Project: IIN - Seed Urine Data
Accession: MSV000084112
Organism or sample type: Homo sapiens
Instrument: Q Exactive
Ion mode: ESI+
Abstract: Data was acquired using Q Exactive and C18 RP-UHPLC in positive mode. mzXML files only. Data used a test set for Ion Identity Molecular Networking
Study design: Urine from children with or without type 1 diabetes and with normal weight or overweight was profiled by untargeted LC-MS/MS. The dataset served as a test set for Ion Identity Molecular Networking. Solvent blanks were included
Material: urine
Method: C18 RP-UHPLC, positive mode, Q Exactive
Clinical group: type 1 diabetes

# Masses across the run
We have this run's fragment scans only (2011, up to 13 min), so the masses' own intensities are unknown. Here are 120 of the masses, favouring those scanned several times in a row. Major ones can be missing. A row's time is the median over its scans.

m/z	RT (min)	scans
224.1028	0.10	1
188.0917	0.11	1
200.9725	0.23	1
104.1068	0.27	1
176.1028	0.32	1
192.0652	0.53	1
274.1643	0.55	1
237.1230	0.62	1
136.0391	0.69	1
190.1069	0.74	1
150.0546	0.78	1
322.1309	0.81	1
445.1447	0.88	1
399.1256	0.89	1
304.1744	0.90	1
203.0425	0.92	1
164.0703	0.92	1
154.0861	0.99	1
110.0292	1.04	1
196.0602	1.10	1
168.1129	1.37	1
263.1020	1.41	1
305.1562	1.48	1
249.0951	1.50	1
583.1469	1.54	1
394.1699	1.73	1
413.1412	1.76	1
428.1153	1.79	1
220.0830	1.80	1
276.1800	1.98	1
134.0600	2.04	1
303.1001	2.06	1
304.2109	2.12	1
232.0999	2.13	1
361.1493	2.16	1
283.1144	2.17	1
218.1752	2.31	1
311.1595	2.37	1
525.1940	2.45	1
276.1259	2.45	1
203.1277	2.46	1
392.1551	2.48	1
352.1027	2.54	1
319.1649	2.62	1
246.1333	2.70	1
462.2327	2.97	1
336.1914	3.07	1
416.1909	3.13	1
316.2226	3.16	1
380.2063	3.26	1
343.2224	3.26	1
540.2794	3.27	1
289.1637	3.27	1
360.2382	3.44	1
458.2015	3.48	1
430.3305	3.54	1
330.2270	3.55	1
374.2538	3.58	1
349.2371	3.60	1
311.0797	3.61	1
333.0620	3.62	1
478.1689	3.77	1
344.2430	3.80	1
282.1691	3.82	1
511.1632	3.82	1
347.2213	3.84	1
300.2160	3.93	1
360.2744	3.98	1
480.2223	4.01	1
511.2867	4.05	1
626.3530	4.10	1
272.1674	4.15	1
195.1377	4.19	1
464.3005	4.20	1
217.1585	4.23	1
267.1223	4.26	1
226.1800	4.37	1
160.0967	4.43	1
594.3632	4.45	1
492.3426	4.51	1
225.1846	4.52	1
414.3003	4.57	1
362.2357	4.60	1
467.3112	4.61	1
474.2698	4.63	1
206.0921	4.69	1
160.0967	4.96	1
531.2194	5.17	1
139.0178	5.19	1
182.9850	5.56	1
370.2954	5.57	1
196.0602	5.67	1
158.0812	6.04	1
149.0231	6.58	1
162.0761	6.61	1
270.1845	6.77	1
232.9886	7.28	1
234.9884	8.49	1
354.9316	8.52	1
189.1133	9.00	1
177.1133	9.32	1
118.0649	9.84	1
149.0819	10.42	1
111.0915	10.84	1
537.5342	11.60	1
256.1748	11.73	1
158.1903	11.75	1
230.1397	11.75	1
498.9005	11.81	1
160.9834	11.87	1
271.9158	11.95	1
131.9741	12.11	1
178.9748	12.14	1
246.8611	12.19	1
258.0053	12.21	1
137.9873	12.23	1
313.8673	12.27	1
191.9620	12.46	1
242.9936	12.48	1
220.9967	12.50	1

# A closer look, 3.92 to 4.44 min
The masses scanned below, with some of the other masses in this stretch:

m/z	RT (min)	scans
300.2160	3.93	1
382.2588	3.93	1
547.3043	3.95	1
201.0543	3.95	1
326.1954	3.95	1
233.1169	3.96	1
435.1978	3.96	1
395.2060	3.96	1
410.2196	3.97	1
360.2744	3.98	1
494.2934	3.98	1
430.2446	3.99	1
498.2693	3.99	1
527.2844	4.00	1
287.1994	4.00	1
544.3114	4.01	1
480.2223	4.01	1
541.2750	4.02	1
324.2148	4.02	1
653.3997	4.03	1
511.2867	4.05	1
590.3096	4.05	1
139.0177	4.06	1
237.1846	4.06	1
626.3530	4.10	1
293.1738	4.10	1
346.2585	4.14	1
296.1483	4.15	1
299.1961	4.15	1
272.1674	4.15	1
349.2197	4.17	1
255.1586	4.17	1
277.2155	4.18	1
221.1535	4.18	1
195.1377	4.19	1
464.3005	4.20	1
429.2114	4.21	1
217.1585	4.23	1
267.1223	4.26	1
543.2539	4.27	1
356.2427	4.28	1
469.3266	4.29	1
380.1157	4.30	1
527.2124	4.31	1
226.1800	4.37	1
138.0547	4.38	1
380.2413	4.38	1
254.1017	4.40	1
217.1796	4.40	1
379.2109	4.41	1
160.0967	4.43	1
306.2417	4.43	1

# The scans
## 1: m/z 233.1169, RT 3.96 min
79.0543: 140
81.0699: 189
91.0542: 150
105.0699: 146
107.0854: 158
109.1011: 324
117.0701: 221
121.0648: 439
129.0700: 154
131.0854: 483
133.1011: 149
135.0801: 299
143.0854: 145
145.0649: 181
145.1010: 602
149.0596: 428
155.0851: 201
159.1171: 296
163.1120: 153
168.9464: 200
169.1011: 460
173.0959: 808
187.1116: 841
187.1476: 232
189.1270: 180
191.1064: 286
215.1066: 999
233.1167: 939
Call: Ion formula C14H17O3+; adduct and structure open. (p = 1.00).
Fragment ions:
  233.1167 = C14H17O3+ precursor
  215.1066 = C14H15O2+ loss of H2O
  191.1064 = C12H15O2+ loss of C2H2O
  189.1270 = C13H17O+ loss of CO2
  187.1116 = C13H15O+ loss of CH2O2
  173.0959 = C12H13O+ loss of C2H4O2
  169.1011 = C13H13+ loss of CH2O2 + H2O
  163.1120 = C11H15O+ loss of C3H2O2
  159.1171 = C12H15+ loss of C2H2O3
  155.0851 = C12H11+ loss of C2H6O3
  149.0596 = C9H9O2+ loss of C5H8O
  145.1010 = C11H13+ loss of C3H4O3
  145.0649 = C10H9O+ loss of C4H8O2
  143.0854 = C11H11+ loss of C3H6O3
  135.0801 = C9H11O+ loss of C5H6O2
  133.1011 = C10H13+ loss of C4H4O3
  131.0854 = C10H11+ loss of C4H6O3
  129.0700 = C10H9+ loss of C4H8O3
  121.0648 = C8H9O+ loss of C6H8O2
  117.0701 = C9H9+ loss of C5H8O3
  109.1011 = C8H13+ loss of C6H4O3
  107.0854 = C8H11+ loss of C6H6O3
  105.0699 = C8H9+ loss of C6H8O3
  91.0542 = C7H7+ loss of C7H10O3
  81.0699 = C6H9+ loss of C8H8O3
  79.0543 = C6H7+ loss of C8H10O3

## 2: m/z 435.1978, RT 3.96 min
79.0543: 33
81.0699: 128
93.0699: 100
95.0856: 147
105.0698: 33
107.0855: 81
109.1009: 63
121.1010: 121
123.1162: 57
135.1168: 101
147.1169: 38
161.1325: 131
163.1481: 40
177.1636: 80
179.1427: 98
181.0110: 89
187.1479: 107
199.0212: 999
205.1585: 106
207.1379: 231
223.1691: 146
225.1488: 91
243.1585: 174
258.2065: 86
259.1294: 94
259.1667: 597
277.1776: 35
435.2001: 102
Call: Ion formula probably C21H32NaO8+. (p = 0.83).
Fragment ions:
  435.2001 = C21H32NaO8+ precursor
  259.1667 = C15H24NaO2+ loss of C6H8O6
  259.1294 = C14H20NaO3+ loss of C7H12O5
  243.1585 = C13H23O4+ loss of C8H9NaO4
  225.1488 = C13H21O3+
  223.1691 = C14H23O2+
  207.1379 = C13H19O2+
  205.1585 = C14H21O+
  199.0212 = C6H8NaO6+
  187.1479 = C14H19+
  181.0110 = C6H6NaO5+
  179.1427 = C12H19O+
  177.1636 = C13H21+
  161.1325 = C12H17+
  135.1168 = C10H15+
  123.1162 = C9H15+
  121.1010 = C9H13+
  109.1009 = C8H13+
  107.0855 = C8H11+
  95.0856 = C7H11+
  93.0699 = C7H9+
  81.0699 = C6H9+

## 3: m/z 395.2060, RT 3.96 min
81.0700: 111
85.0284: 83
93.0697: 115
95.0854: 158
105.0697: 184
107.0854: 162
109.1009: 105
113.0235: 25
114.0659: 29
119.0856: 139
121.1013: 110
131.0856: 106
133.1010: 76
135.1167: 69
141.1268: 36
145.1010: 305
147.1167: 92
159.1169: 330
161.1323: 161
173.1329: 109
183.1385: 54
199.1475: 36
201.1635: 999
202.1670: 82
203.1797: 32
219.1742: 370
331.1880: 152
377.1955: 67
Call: Ion formula probably C21H31O7+. (p = 0.81).
Fragment ions:
  377.1955 = C21H29O6+ loss of H2O
  219.1742 = C15H23O+ loss of C6H8O6
  201.1635 = C15H21+ loss of C6H10O7
  183.1385 = C11H19O2+
  173.1329 = C13H17+
  161.1323 = C12H17+
  159.1169 = C12H15+
  147.1167 = C11H15+
  145.1010 = C11H13+
  135.1167 = C10H15+
  133.1010 = C10H13+
  131.0856 = C10H11+
  121.1013 = C9H13+
  119.0856 = C9H11+
  109.1009 = C8H13+
  107.0854 = C8H11+
  105.0697 = C8H9+
  95.0854 = C7H11+
  93.0697 = C7H9+
  85.0284 = C4H5O2+
  81.0700 = C6H9+

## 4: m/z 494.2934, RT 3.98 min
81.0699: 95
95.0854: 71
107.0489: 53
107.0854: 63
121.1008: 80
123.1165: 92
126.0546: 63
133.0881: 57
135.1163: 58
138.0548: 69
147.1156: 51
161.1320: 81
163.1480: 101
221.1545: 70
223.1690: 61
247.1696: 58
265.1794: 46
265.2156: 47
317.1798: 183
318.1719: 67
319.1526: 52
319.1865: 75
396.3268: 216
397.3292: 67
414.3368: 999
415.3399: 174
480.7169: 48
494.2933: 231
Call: Ion formula probably C27H44NO5S+. (p = 0.78).
Fragment ions:
  494.2933 = C27H44NO5S+ precursor
  414.3368 = C27H44NO2+ loss of SO3
  396.3268 = C27H42NO+ loss of H2O4S
  319.1526 = C18H23O5+ loss of C9H21NS
  318.1719 = C15H28NO4S+ loss of C12H16O
  317.1798 = C19H27NOS+•
  265.2156 = C17H29O2+
  265.1794 = C16H25O3+
  247.1696 = C16H23O2+
  223.1690 = C14H23O2+
  221.1545 = C14H21O2+
  163.1480 = C12H19+
  161.1320 = C12H17+
  138.0548 = C7H8NO2+
  135.1163 = C10H15+
  126.0546 = C6H8NO2+
  123.1165 = C9H15+
  121.1008 = C9H13+
  107.0854 = C8H11+
  107.0489 = C7H7O+
  95.0854 = C7H11+
  81.0699 = C6H9+

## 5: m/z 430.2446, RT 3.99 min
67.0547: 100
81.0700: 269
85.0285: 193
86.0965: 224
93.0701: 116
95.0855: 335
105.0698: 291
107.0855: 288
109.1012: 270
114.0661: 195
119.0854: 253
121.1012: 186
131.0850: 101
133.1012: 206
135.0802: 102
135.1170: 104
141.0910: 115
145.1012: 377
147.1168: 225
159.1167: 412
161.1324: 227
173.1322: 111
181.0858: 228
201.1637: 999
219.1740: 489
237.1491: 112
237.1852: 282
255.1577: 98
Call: Ion formula C21H36NO8+; adduct and structure open. (p = 0.99).
Fragment ions:
  255.1577 = C14H23O4+ loss of C7H13NO4
  237.1852 = C15H25O2+ loss of C6H11NO6
  237.1491 = C14H21O3+ loss of C7H15NO5
  219.1740 = C15H23O+
  201.1637 = C15H21+
  181.0858 = C10H13O3+
  173.1322 = C13H17+
  161.1324 = C12H17+
  159.1167 = C12H15+
  147.1168 = C11H15+
  145.1012 = C11H13+
  141.0910 = C8H13O2+
  135.1170 = C10H15+
  135.0802 = C9H11O+
  133.1012 = C10H13+
  131.0850 = C10H11+
  121.1012 = C9H13+
  119.0854 = C9H11+
  109.1012 = C8H13+
  107.0855 = C8H11+
  105.0698 = C8H9+
  95.0855 = C7H11+
  93.0701 = C7H9+
  85.0285 = C4H5O2+
  81.0700 = C6H9+
  67.0547 = C5H7+

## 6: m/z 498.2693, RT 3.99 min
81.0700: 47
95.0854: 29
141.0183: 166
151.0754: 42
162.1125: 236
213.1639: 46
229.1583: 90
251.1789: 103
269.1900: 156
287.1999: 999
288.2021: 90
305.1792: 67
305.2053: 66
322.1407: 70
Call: Ion formula C25H40NO9+; adduct and structure open. (p = 0.93). Likely class: Steroids and steroid derivatives.
Fragment ions:
  287.1999 = C19H27O2+
  269.1900 = C19H25O+
  251.1789 = C19H23+
  229.1583 = C16H21O+
  213.1639 = C16H21+
  162.1125 = C7H16NO3+
  151.0754 = C9H11O2+
  141.0183 = C6H5O4+
  81.0700 = C6H9+

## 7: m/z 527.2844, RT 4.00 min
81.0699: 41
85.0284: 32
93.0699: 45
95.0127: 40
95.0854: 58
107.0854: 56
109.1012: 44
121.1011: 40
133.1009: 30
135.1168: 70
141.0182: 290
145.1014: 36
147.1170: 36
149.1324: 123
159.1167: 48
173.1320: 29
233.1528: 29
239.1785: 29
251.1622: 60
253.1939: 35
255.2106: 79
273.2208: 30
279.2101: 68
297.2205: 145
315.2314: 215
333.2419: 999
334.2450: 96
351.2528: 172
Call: C27H43O10+; most likely C27H42O10 as [M+H]+. No structure assigned. (p = 0.95). Likely class: Steroids and steroid derivatives.
Ranked candidates for C27H42O10 [M+H]+:
  CC12CC(=O)C3C(CCC4CC(OC5OC(C(=O)O)C(O)C(O)C5O)CCC43C)C1CCC2C(O)CO: 0.08
  CC12CCC(O)CC1CCC1C2CCC2(C)C1CCC2(O)C(=O)COC1OC(C(=O)O)C(O)C(O)C1O: 0.04
  none of these: 0.88
Fragment ions:
  351.2528 = C21H35O4+ loss of C6H8O6
  333.2419 = C21H33O3+ loss of C6H10O7
  315.2314 = C21H31O2+
  297.2205 = C21H29O+
  279.2101 = C21H27+
  255.2106 = C19H27+
  159.1167 = C12H15+
  149.1324 = C11H17+
  141.0182 = C6H5O4+
  135.1168 = C10H15+
  109.1012 = C8H13+
  107.0854 = C8H11+
  95.0854 = C7H11+
  93.0699 = C7H9+
  81.0699 = C6H9+

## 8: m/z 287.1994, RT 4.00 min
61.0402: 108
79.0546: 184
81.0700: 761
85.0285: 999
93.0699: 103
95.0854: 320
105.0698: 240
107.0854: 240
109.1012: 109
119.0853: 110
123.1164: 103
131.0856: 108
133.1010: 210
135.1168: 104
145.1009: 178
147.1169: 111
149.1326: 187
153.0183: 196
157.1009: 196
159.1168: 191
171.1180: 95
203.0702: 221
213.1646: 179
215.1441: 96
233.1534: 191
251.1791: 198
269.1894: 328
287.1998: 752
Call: Ion formula probably C19H27O2+. (p = 0.80).
Fragment ions:
  287.1998 = C19H27O2+ precursor
  269.1894 = C19H25O+ loss of H2O
  251.1791 = C19H23+ loss of 2 H2O
  233.1534 = C15H21O2+ loss of C4H6
  213.1646 = C16H21+ loss of C3H6O2
  159.1168 = C12H15+ loss of C7H12O2
  157.1009 = C12H13+ loss of C7H14O2
  149.1326 = C11H17+ loss of C8H10O2
  147.1169 = C11H15+ loss of C8H12O2
  145.1009 = C11H13+ loss of C8H14O2
  135.1168 = C10H15+ loss of C9H12O2
  133.1010 = C10H13+ loss of C9H14O2
  131.0856 = C10H11+ loss of C9H16O2
  123.1164 = C9H15+ loss of C10H12O2
  119.0853 = C9H11+ loss of C10H16O2
  109.1012 = C8H13+ loss of C11H14O2
  107.0854 = C8H11+ loss of C11H16O2
  105.0698 = C8H9+ loss of C11H18O2
  95.0854 = C7H11+ loss of C12H16O2
  93.0699 = C7H9+ loss of C12H18O2
  85.0285 = C4H5O2+
  81.0700 = C6H9+
  79.0546 = C6H7+

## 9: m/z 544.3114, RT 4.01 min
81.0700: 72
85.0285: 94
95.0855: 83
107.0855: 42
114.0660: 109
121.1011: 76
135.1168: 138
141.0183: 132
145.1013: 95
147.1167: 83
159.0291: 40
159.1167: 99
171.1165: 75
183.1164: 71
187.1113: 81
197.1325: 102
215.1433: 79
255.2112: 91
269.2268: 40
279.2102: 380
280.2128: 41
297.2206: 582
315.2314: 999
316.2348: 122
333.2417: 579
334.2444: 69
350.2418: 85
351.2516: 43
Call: Elutes with scan 7, and together they fit one molecule, C27H42O10, as [M+H]+ there and [M+NH4]+ here. That would make the ion C27H46NO10+.
Fragment ions:
  351.2516 = C21H35O4+ loss of C6H11NO6
  333.2417 = C21H33O3+
  315.2314 = C21H31O2+
  297.2206 = C21H29O+
  279.2102 = C21H27+
  269.2268 = C20H29+
  255.2112 = C19H27+
  215.1433 = C15H19O+
  197.1325 = C15H17+
  187.1113 = C13H15O+
  183.1164 = C14H15+
  171.1165 = C13H15+
  159.1167 = C12H15+
  159.0291 = C6H7O5+
  147.1167 = C11H15+
  145.1013 = C11H13+
  141.0183 = C6H5O4+
  135.1168 = C10H15+
  121.1011 = C9H13+
  107.0855 = C8H11+
  95.0855 = C7H11+
  85.0285 = C4H5O2+
  81.0700 = C6H9+

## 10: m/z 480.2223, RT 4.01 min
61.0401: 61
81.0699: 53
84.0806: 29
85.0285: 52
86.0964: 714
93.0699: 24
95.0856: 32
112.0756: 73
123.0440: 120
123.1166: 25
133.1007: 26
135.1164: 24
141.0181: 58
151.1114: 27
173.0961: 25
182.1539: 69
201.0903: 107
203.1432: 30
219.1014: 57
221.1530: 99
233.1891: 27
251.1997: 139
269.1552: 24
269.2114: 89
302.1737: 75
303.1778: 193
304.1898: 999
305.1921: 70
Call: C24H34NO9+; most likely C24H33NO9 as [M+H]+. No structure assigned. (p = 0.91).
Fragment ions:
  304.1898 = C18H26NO3+ loss of C6H8O6
  302.1737 = C18H24NO3+ loss of C6H10O6
  269.2114 = C16H29O3+
  251.1997 = C16H27O2+
  221.1530 = C14H21O2+
  219.1014 = C13H15O3+
  201.0903 = C13H13O2+
  182.1539 = C11H20NO+
  141.0181 = C6H5O4+
  123.0440 = C7H7O2+
  112.0756 = C6H10NO+
  86.0964 = C5H12N+
  85.0285 = C4H5O2+
  81.0699 = C6H9+

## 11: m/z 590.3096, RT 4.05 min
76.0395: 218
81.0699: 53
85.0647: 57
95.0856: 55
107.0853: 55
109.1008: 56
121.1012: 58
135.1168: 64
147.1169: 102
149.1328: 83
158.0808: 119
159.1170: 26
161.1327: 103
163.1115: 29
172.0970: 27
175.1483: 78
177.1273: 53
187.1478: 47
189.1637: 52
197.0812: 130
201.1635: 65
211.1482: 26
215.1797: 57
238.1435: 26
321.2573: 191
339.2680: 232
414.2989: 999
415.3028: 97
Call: Small ions: 161.1327 C12H17+, 149.1328 C11H17+, 147.1169 C11H15+, 135.1168 C10H15+, 121.1012 C9H13+, 109.1008 C8H13+, 107.0853 C8H11+, 95.0856 C7H11+, 85.0647 C5H9O+, 81.0699 C6H9+, 76.0395 C2H6NO2+. Ranked ion formulas (unconfirmed): C35H44NO7+, score 0.24.

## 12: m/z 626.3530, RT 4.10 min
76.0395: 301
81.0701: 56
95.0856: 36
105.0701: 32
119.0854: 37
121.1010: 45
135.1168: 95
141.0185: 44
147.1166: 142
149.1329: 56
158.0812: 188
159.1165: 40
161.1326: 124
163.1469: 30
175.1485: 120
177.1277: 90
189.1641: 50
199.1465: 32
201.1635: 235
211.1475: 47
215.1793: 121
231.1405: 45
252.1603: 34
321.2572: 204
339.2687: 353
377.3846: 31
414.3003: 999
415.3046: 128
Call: Tentatively Glycochenodeoxycholic acid 3-glucuronide, CC(CCC(=O)NCC(=O)O)C1CCC2C3C(O)CC4CC(OC5OC(C(=O)O)C(O)C(O)C5O)CCC4(C)C3CCC12C or a related isomer (C32H51NO11, [M+H]+). (p = 0.51). Likely class: Steroids and steroid derivatives.
Ranked candidates for C32H51NO11 [M+H]+:
  Glycochenodeoxycholic acid 3-glucuronide, CC(CCC(=O)NCC(=O)O)C1CCC2C3C(O)CC4CC(OC5OC(C(=O)O)C(O)C(O)C5O)CCC4(C)C3CCC12C: 0.12
  CC(CCC(=O)NCC(=O)O)C1CCC2C3CCC4CC(OC5OC(C(=O)O)C(O)C(O)C5O)CCC4(C)C3CC(O)C12C (in silico): 0.04
  none of these: 0.84
Fragment ions:
  414.3003 = C26H40NO3+
  339.2687 = C24H35O+
  321.2572 = C24H33+
  215.1793 = C16H23+
  211.1475 = C16H19+
  201.1635 = C15H21+
  189.1641 = C14H21+
  177.1277 = C12H17O+
  175.1485 = C13H19+
  161.1326 = C12H17+
  159.1165 = C12H15+
  158.0812 = C7H12NO3+
  149.1329 = C11H17+
  147.1166 = C11H15+
  141.0185 = C6H5O4+
  135.1168 = C10H15+
  121.1010 = C9H13+
  81.0701 = C6H9+
  76.0395 = C2H6NO2+

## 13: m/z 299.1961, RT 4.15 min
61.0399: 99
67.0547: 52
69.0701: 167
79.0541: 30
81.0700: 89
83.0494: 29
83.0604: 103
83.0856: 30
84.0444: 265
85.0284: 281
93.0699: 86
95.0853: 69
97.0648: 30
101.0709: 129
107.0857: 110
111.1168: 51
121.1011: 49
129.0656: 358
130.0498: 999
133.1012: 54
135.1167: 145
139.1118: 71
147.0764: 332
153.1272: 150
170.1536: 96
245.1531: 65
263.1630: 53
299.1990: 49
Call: Ion formula C15H27N2O4+; adduct and structure open. (p = 1.00). Likely class: Carboxylic acids and derivatives.
Fragment ions:
  299.1990 = C15H27N2O4+ precursor
  170.1536 = C10H20NO+ loss of C5H7NO3
  153.1272 = C10H17O+ loss of C5H10N2O3
  147.0764 = C5H11N2O3+ loss of C10H16O
  139.1118 = C9H15O+ loss of C6H12N2O3
  135.1167 = C10H15+ loss of C5H12N2O4
  133.1012 = C10H13+ loss of C5H14N2O4
  130.0498 = C5H8NO3+ loss of C10H19NO
  129.0656 = C5H9N2O2+ loss of C10H18O2
  121.1011 = C9H13+ loss of C6H14N2O4
  111.1168 = C8H15+ loss of C7H12N2O4
  107.0857 = C8H11+ loss of C7H16N2O4
  101.0709 = C4H9N2O+ loss of C11H18O3
  95.0853 = C7H11+
  93.0699 = C7H9+
  85.0284 = C4H5O2+
  84.0444 = C4H6NO+
  83.0604 = C4H7N2+
  81.0700 = C6H9+
  69.0701 = C5H9+
  67.0547 = C5H7+

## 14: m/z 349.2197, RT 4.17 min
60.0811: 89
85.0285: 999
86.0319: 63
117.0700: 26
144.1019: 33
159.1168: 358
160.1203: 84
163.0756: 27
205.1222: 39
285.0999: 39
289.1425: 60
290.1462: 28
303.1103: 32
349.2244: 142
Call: Ion formula C20H30NO4+; adduct and structure open. (p = 0.94) Likely class: Fatty Acyls. What was isolated is the M+1 isotope of that ion.

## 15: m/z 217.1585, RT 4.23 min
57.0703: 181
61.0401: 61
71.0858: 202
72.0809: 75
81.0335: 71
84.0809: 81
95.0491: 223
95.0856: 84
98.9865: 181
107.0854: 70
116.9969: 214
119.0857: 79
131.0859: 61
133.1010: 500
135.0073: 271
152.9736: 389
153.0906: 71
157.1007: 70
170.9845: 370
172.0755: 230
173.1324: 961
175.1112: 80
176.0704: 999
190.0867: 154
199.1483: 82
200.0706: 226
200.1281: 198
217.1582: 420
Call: Ion formula C15H21O+; adduct and structure open. A better scan would help confirm this.

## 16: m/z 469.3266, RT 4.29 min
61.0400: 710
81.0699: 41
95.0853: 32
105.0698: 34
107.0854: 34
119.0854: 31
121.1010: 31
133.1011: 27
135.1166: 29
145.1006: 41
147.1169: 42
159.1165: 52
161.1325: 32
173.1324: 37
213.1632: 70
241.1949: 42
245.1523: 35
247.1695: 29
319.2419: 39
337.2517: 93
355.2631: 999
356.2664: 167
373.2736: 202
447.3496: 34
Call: C25H45N2O6+; most likely C25H41NO6 as [M+NH4]+. No structure assigned. (p = 0.84).
Ranked candidates for C25H41NO6 [M+NH4]+:
  CC(CCC(=O)O)C1CCC2C3C(O)CC4CC(OC(N)=O)CCC4(C)C3CC(O)C12C (in silico): 0.22
  none of these: 0.78
Fragment ions:
  373.2736 = C24H37O3+
  355.2631 = C24H35O2+
  337.2517 = C24H33O+
  241.1949 = C18H25+
  213.1632 = C16H21+
  159.1165 = C12H15+
  147.1169 = C11H15+
  145.1006 = C11H13+
  81.0699 = C6H9+

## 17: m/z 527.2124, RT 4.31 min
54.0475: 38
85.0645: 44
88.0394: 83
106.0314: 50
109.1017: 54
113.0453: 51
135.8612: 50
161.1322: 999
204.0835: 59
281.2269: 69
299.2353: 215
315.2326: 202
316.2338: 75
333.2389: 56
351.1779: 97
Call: Ion formula probably C25H35O12+. This ion alone may not settle the call. (p = 0.60).
Fragment ions:
  315.2326 = C21H31O2+
  299.2353 = C21H31O+
  281.2269 = C21H29+
  161.1322 = C12H17+
  109.1017 = C8H13+
  85.0645 = C5H9O+

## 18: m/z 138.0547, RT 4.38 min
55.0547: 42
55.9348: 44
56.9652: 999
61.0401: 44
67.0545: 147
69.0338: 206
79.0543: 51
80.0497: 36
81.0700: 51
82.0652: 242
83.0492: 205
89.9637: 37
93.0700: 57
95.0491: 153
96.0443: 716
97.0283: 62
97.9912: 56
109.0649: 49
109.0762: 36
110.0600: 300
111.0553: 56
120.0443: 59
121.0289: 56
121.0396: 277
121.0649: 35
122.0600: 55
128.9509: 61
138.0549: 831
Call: Ion formula C7H8NO2+; adduct and structure open. (p = 0.97).
Fragment ions:
  138.0549 = C7H8NO2+ precursor
  121.0289 = C7H5O2+ loss of NH3
  120.0443 = C7H6NO+ loss of H2O
  110.0600 = C6H8NO+ loss of CO
  97.0283 = C5H5O2+ loss of C2H3N
  96.0443 = C5H6NO+ loss of C2H2O
  95.0491 = C6H7O+ loss of HNCO
  83.0492 = C5H7O+ loss of C2HNO
  82.0652 = C5H8N+ loss of C2O2
  79.0543 = C6H7+ loss of CHNO2
  69.0338 = C4H5O+ loss of C3H3NO
  67.0545 = C5H7+ loss of C2HNO2
  55.0547 = C4H7+ loss of C3HNO2

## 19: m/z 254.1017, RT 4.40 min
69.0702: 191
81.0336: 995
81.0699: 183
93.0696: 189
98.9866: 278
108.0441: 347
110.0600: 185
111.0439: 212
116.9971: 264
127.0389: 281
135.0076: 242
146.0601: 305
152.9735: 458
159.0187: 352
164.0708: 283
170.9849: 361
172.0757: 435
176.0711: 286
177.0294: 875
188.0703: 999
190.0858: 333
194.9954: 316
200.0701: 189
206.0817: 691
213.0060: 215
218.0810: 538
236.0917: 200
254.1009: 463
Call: Probably not a sample metabolite as such: calcium adduct ion, CaC6H20N3O5+. (p = 0.61)

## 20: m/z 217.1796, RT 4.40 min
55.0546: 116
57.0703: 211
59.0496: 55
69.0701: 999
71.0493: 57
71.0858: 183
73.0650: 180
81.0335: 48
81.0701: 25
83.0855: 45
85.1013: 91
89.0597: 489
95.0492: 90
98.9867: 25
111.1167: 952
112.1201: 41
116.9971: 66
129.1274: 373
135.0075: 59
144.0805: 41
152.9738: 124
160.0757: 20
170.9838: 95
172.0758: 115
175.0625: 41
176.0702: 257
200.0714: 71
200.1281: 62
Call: C12H25O3+; most likely C12H24O3 as [M+H]+. No structure assigned. (p = 0.89).
Ranked candidates for C12H24O3 [M+H]+:
  CC(C)C(=O)OCC(C)(C)C(O)C(C)C: 0.28
  (1-hydroxy-2,2,4-trimethylpentan-3-yl) 2-methylpropanoate, CC(C)C(=O)OC(C(C)C)C(C)(C)CO: 0.07
  3-hydroxy-2,4,4-trimethylpentyl 2-methylpropanoate, CC(C)C(=O)OCC(C)C(O)C(C)(C)C: 0.03
  CC(C)C(=O)OC(C(C)CO)C(C)(C)C: 0.03
  none of these: 0.59
Fragment ions:
  129.1274 = C8H17O+ loss of C4H8O2
  111.1167 = C8H15+ loss of C4H10O3
  95.0492 = C6H7O+
  85.1013 = C6H13+ loss of C6H12O3
  83.0855 = C6H11+ loss of C6H14O3
  81.0335 = C5H5O+
  73.0650 = C4H9O+ loss of C8H16O2
  71.0858 = C5H11+ loss of C7H14O3
  71.0493 = C4H7O+ loss of C8H18O2
  69.0701 = C5H9+ loss of C7H16O3
  59.0496 = C3H7O+ loss of C9H18O2
  57.0703 = C4H9+ loss of C8H16O3
  55.0546 = C4H7+ loss of C8H18O3

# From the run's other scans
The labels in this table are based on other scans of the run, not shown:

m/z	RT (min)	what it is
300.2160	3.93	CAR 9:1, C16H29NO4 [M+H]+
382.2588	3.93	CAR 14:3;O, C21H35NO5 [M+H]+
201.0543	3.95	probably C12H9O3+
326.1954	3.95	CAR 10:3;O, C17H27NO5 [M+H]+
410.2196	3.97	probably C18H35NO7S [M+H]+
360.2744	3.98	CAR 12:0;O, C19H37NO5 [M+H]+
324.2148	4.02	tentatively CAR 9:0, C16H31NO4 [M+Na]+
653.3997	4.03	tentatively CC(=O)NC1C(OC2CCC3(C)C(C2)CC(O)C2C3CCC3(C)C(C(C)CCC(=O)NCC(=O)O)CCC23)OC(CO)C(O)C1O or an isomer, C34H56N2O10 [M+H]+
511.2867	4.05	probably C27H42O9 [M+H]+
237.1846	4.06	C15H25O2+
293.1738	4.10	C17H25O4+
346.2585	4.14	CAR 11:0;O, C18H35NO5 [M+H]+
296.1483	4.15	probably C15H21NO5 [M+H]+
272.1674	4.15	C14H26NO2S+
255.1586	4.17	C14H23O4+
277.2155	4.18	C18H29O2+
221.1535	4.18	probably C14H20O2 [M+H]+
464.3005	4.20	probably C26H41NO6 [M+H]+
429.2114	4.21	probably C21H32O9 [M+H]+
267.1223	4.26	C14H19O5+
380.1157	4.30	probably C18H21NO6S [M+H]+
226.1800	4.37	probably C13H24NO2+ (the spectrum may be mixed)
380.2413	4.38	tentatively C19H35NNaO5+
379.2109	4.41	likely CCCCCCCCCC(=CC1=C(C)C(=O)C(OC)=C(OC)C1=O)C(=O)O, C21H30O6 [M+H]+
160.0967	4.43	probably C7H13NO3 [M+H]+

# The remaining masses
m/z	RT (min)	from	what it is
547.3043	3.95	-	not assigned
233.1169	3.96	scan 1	C14H17O3+
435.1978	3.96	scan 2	tentatively C21H32NaO8+
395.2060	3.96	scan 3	tentatively C21H31O7+
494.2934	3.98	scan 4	tentatively C27H44NO5S+
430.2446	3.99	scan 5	C21H36NO8+
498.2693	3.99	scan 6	C25H40NO9+
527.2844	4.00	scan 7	probably C27H42O10 [M+H]+
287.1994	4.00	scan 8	tentatively C19H27O2+
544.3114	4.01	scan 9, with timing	probably [M+NH4]+ of the molecule that gives 527.2844 (C27H42O10)
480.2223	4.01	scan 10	probably C24H33NO9 [M+H]+
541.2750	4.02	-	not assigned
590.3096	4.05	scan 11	not assigned
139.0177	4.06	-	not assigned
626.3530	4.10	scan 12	tentatively Glycochenodeoxycholic acid 3-glucuronide or an isomer, C32H51NO11 [M+H]+
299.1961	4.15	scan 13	C15H27N2O4+
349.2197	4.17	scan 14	perhaps an isotope peak of C20H30NO4+
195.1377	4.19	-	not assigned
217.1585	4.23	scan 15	probably C15H21O+
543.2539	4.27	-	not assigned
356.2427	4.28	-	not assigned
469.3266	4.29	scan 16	probably C25H41NO6 [M+NH4]+
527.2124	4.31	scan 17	tentatively C25H35O12+
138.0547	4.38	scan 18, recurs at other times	C7H8NO2+ (perhaps background, or a peak's tail)
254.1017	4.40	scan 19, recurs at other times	probably a calcium adduct ion (perhaps background, or a peak's tail)
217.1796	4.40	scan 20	probably C12H24O3 [M+H]+
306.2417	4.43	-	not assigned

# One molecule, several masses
- At 4.00 min, 2 masses probably come from one molecule, C27H42O10: 527.2844 [M+H]+ and 544.3114 [M+NH4]+.